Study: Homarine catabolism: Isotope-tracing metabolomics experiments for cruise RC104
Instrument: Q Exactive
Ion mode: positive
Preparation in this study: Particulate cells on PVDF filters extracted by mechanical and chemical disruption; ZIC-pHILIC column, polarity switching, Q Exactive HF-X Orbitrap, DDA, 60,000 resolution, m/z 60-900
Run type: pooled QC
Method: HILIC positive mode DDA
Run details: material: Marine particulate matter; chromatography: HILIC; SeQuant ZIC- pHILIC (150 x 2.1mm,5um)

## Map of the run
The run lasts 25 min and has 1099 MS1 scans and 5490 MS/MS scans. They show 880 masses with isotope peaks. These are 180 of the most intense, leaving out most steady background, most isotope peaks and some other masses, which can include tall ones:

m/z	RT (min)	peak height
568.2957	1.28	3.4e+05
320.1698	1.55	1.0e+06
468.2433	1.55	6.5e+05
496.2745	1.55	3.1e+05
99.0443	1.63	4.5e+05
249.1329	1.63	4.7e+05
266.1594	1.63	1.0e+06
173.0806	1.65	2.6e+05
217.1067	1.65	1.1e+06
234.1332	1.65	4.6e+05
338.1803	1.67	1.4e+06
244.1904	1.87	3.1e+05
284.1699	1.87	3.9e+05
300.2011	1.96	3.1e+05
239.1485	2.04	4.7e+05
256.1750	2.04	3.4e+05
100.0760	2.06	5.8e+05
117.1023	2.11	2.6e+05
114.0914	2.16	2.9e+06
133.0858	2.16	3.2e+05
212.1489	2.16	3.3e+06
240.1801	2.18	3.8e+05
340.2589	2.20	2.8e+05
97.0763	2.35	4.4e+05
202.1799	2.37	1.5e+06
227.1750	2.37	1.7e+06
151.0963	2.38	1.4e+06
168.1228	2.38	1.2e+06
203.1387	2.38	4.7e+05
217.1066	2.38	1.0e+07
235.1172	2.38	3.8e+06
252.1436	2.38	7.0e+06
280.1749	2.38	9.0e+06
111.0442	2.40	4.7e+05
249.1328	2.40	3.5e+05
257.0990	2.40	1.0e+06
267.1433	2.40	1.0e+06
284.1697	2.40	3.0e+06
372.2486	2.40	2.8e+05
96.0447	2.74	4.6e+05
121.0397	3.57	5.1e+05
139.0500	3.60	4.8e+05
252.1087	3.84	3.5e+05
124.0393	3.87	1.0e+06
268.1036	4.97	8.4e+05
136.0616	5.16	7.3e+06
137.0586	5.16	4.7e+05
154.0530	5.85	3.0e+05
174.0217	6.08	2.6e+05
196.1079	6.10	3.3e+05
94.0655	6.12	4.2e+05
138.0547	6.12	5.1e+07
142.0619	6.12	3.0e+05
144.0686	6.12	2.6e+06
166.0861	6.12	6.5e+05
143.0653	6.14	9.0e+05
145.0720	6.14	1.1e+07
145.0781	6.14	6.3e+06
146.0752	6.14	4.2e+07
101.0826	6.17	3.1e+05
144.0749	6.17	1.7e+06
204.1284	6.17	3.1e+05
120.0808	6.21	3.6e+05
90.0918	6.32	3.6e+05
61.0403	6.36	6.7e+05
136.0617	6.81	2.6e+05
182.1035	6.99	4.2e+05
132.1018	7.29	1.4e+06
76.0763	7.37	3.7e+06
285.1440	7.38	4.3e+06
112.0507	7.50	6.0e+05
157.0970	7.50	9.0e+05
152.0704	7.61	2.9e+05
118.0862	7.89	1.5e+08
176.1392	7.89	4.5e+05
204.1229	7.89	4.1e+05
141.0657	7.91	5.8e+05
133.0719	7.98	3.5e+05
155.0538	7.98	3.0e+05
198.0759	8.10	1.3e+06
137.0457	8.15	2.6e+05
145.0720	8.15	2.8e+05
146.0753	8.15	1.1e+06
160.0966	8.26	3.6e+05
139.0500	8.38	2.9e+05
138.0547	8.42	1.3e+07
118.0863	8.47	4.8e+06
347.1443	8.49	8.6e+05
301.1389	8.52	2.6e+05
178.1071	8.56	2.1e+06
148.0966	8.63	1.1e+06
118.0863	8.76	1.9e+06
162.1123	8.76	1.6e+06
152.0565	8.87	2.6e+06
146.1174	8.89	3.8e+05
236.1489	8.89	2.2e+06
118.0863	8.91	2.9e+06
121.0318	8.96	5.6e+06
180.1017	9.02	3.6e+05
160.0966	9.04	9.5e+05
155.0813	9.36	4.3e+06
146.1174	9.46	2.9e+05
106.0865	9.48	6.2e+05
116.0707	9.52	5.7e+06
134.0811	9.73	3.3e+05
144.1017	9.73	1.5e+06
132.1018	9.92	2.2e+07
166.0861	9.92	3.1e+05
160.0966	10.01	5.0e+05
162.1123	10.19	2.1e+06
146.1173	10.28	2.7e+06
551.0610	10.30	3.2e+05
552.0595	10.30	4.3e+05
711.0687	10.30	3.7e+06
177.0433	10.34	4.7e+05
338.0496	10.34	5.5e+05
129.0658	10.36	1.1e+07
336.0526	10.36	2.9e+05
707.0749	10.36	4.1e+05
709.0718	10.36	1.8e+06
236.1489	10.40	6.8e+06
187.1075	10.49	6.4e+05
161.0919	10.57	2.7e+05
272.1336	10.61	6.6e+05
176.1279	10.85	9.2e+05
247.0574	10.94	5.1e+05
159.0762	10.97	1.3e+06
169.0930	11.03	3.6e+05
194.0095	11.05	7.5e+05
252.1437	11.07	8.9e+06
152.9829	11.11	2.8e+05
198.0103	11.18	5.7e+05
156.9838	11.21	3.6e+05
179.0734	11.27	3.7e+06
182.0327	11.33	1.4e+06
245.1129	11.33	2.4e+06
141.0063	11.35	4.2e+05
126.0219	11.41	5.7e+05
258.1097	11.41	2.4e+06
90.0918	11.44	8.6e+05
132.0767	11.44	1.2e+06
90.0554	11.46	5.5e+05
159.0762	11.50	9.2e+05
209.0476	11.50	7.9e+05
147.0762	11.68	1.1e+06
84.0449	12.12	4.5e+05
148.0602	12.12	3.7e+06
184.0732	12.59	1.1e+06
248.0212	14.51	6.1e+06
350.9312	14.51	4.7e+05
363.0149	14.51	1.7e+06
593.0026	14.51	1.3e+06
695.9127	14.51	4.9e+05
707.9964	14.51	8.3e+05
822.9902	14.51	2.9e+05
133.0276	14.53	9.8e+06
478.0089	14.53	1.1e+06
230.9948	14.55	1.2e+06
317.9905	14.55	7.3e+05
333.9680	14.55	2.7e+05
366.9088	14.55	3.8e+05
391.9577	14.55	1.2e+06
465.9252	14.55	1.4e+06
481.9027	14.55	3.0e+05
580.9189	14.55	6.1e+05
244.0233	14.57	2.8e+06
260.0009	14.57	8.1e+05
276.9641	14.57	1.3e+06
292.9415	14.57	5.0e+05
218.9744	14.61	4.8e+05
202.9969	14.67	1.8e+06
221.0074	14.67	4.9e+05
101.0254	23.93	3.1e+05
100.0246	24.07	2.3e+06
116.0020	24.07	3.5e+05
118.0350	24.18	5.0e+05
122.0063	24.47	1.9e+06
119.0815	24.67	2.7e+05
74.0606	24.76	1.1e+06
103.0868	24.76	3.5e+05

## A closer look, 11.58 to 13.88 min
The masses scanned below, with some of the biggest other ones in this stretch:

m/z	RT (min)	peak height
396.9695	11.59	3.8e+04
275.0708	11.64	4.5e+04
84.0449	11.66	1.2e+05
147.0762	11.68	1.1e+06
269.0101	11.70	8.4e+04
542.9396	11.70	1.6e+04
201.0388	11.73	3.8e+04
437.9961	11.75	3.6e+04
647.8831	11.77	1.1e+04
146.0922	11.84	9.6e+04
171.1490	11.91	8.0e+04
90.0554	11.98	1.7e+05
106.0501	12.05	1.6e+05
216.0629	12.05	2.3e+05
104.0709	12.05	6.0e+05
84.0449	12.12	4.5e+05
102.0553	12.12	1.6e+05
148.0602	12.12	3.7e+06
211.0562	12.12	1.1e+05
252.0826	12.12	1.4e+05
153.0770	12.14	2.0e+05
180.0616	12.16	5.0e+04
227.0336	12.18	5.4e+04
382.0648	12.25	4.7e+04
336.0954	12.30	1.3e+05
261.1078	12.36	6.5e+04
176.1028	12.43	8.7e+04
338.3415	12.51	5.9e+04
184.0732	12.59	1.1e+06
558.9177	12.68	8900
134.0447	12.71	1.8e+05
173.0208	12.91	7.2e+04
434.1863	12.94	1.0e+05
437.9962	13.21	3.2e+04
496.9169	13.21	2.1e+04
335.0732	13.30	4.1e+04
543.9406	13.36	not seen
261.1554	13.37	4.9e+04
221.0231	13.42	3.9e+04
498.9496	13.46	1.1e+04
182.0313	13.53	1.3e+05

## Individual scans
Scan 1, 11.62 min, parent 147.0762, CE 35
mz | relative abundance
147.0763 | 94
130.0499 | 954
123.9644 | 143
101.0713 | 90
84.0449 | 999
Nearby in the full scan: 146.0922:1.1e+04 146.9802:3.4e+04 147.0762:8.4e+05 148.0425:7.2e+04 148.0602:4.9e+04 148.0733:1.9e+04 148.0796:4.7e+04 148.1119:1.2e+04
Glutamine, C5H10N2O3, [M+H]+, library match (level 2). SMILES N=C(O)CCC(N)C(=O)O A positional isomer or stereoisomer could give the same spectrum. (Carboxylic acids and derivatives).
Assigned peaks:
84.0449 = C4H6NO+ (loss of CH5NO2)
101.0713 = C4H9N2O+ (loss of CH2O2)
130.0499 = C5H8NO3+ (loss of NH3)
147.0763 = C5H11N2O3+ precursor

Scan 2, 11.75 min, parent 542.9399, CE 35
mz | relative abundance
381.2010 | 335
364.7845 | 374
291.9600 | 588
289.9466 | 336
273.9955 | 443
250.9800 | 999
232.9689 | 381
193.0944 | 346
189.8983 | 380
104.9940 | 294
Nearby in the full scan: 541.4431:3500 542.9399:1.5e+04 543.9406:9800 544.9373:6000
Likely inorganic or metal-containing ion.

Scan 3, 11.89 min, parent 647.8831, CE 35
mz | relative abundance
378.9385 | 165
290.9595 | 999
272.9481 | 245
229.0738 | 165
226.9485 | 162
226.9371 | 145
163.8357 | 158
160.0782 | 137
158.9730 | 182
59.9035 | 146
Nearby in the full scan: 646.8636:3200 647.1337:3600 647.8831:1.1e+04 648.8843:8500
Likely inorganic or metal-containing ion.

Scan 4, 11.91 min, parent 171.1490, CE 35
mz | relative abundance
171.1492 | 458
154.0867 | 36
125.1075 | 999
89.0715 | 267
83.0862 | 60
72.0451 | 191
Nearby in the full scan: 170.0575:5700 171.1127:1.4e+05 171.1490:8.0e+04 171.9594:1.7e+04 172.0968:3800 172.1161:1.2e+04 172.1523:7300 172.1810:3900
Ion C9H19N2O+, likely [M+H]+ of C9H18N2O; structure open. The spectrum may be mixed.
Assigned peaks:
72.0451 = C3H6NO+ (loss of C6H13N)
83.0862 = C6H11+ (loss of C3H8N2O)
89.0715 = C3H9N2O+ (loss of C6H10)
125.1075 = C7H13N2+ (loss of C2H6O)
171.1492 = C9H19N2O+ precursor

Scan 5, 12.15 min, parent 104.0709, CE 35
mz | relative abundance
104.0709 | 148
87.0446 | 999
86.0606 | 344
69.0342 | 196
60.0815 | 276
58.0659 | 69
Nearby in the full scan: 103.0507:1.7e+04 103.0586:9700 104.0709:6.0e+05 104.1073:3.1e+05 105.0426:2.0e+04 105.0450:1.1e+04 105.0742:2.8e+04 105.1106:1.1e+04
C4H9NO2, seen as [M+H]+. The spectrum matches gamma-Aminobutyric acid, NCCCC(=O)O (MSI level 2). Belongs to Organic acids and derivatives > Carboxylic acids and derivatives.
Assigned peaks:
60.0815 = C3H10N+ (loss of CO2)
69.0342 = C4H5O+ (loss of H2O + NH3)
86.0606 = C4H8NO+ (loss of H2O)
87.0446 = C4H7O2+ (loss of NH3)
104.0709 = C4H10NO2+ precursor

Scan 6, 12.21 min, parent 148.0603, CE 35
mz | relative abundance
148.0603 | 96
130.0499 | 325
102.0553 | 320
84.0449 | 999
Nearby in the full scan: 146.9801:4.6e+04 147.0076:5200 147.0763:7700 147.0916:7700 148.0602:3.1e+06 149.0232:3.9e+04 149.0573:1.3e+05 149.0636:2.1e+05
Level 2: glutamic acid | C5H9NO4 | [M+H]+ | NC(CCC(=O)O)C(=O)O A positional isomer or stereoisomer could give the same spectrum. Class: Carboxylic acids and derivatives.
Assigned peaks:
84.0449 = C4H6NO+ (loss of CH2O2 + H2O)
102.0553 = C4H8NO2+ (loss of CH2O2)
130.0499 = C5H8NO3+ (loss of H2O)
148.0603 = C5H10NO4+ precursor

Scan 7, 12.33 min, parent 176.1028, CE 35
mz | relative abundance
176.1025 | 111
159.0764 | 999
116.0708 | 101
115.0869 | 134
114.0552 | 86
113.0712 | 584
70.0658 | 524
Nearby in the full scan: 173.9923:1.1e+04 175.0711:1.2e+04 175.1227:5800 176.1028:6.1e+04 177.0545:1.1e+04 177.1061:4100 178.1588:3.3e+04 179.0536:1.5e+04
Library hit: Citrulline; C6H13N3O3; [M+H]+; NC(=O)NCCCC(N)C(=O)O. Belongs to Carboxylic acids and derivatives.
Assigned peaks:
70.0658 = C4H8N+
113.0712 = C5H9N2O+ (loss of CH5NO2)
114.0552 = C5H8NO2+ (loss of CH6N2O)
115.0869 = C5H11N2O+ (loss of CH3NO2)
116.0708 = C5H10NO2+ (*CCCC(N)C(=O)O)
159.0764 = C6H11N2O3+ (loss of NH3)
176.1025 = C6H14N3O3+ precursor

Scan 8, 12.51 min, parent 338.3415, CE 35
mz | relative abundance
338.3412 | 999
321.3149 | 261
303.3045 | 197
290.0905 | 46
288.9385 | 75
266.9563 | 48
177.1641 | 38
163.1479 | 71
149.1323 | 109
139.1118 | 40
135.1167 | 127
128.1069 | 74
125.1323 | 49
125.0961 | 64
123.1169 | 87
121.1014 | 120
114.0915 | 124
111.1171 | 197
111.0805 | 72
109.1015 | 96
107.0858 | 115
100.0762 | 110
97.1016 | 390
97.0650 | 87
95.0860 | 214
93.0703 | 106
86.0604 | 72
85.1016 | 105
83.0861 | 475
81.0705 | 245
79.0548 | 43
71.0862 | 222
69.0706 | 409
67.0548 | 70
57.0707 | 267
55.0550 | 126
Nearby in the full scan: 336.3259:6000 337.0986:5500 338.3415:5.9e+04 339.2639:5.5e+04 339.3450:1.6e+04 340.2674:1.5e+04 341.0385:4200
C22H43NO, seen as [M+H]+: FA 22:1 amide. Double-bond position and branching are not determined. Class: fatty acid amide.
Assigned peaks:
55.0550 = C4H7+
57.0707 = C4H9+
67.0548 = C5H7+
69.0706 = C5H9+
71.0862 = C5H11+
79.0548 = C6H7+
81.0705 = C6H9+
83.0861 = C6H11+
85.1016 = C6H13+
86.0604 = C4H8NO+
93.0703 = C7H9+
95.0860 = C7H11+
97.0650 = C6H9O+
97.1016 = C7H13+
100.0762 = C5H10NO+
107.0858 = C8H11+
109.1015 = C8H13+
111.0805 = C7H11O+
111.1171 = C8H15+
114.0915 = C6H12NO+
121.1014 = C9H13+
123.1169 = C9H15+
125.0961 = C8H13O+
125.1323 = C9H17+
128.1069 = C7H14NO+
135.1167 = C10H15+
139.1118 = C9H15O+
149.1323 = C11H17+
163.1479 = C12H19+
177.1641 = C13H21+
303.3045 = C22H39+ (loss of H2O + NH3)
321.3149 = C22H41O+ (loss of NH3)
338.3412 = C22H44NO+ precursor

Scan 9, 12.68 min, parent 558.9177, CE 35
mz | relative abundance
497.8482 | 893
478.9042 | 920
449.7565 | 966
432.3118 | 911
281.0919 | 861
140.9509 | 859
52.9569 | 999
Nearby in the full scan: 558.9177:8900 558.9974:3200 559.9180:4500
Likely inorganic or metal-containing ion.

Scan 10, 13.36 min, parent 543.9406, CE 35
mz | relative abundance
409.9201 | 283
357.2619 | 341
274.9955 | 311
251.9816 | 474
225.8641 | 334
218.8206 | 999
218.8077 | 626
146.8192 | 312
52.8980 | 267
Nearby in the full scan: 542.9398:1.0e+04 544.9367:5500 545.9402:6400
Likely inorganic or metal-containing ion.

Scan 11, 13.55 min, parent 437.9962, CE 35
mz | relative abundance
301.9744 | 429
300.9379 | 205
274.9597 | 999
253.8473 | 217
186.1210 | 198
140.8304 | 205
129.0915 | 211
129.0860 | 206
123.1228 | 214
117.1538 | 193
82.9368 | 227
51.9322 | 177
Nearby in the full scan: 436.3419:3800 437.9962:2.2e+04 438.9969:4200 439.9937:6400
Likely inorganic or metal-containing ion.

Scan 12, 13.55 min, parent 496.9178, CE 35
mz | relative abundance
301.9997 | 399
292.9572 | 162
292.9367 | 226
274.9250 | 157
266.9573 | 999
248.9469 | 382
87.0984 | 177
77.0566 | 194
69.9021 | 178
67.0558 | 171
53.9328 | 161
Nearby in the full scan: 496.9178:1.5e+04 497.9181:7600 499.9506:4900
Likely inorganic or metal-containing ion.

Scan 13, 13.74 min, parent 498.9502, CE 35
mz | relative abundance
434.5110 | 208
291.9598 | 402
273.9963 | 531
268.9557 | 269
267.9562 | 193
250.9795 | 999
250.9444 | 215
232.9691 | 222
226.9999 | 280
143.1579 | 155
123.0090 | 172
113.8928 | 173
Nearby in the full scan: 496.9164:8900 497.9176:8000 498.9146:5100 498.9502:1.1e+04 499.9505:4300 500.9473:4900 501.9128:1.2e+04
Likely inorganic or metal-containing ion.

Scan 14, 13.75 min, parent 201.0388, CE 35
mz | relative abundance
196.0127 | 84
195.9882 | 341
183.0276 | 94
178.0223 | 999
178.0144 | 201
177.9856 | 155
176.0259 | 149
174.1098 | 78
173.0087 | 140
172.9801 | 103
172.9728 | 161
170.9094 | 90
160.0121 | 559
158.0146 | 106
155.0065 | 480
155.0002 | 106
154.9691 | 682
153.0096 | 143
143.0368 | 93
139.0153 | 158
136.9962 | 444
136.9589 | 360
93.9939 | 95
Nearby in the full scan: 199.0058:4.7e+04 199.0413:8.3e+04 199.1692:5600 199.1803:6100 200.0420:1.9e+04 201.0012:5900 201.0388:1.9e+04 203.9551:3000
Precursor loses C2H4 to 173.0087. Small ions: 173.0087 C6H5O6+.

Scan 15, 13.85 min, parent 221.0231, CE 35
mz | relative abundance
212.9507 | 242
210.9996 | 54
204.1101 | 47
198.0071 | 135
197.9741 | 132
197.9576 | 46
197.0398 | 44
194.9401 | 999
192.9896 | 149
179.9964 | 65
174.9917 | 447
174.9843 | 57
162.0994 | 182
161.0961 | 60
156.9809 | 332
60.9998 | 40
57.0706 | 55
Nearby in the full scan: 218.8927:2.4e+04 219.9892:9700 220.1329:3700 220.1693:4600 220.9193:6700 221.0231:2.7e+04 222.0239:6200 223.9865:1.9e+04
Likely inorganic or metal-containing ion.

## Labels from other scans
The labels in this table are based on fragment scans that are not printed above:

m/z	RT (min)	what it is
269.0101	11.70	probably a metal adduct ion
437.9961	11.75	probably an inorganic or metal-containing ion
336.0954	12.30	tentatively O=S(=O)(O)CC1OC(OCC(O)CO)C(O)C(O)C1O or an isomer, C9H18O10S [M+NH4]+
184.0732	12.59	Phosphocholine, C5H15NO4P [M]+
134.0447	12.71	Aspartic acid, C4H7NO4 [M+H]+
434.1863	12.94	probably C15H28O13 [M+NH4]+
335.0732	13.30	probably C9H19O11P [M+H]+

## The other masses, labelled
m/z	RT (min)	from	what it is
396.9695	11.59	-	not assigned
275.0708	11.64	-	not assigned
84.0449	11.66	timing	probably an in-source fragment of the molecule that gives 147.0762 (putatively Glutamine)
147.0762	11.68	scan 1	putatively Glutamine, C5H10N2O3 [M+H]+
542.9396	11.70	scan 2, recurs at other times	probably an inorganic or metal-containing ion (perhaps background, or a peak's tail)
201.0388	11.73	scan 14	not assigned
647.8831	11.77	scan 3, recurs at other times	probably an inorganic or metal-containing ion (perhaps background, or a peak's tail)
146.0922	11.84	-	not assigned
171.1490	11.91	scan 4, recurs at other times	probably C9H18N2O [M+H]+ (the spectrum may be mixed) (perhaps background, or a peak's tail)
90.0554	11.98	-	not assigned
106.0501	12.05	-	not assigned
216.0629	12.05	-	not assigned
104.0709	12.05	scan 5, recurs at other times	putatively gamma-Aminobutyric acid, C4H9NO2 [M+H]+ (perhaps background, or a peak's tail)
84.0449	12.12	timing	probably an in-source fragment of the molecule that gives 148.0602 (putatively glutamic acid)
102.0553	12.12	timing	probably an in-source fragment of the molecule that gives 148.0602 (putatively glutamic acid)
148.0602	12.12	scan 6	putatively glutamic acid, C5H9NO4 [M+H]+
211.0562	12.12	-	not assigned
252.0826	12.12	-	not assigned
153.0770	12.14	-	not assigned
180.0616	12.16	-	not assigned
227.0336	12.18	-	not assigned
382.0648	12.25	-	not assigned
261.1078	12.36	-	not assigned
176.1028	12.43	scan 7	putatively Citrulline, C6H13N3O3 [M+H]+
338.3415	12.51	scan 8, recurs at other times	putatively FA 22:1 amide, C22H43NO [M+H]+, usually a lab contaminant (perhaps background, or a peak's tail)
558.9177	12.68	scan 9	probably an inorganic or metal-containing ion
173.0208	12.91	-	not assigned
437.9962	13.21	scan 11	probably an inorganic or metal-containing ion
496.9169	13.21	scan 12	probably an inorganic or metal-containing ion
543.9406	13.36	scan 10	probably an inorganic or metal-containing ion (not in the survey scan, so doubtful)
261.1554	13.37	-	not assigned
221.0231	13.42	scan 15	probably an inorganic or metal-containing ion
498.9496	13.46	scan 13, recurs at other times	probably an inorganic or metal-containing ion (perhaps background, or a peak's tail)
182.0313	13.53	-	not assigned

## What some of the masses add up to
- At 11.68 min, 2 masses probably come from one molecule, putatively Glutamine (C5H10N2O3): 147.0762 [M+H]+ and 84.0449 fragment.
- At 12.12 min, 3 masses probably come from one molecule, putatively glutamic acid (C5H9NO4): 148.0602 [M+H]+, 84.0449 fragment and 102.0553 fragment.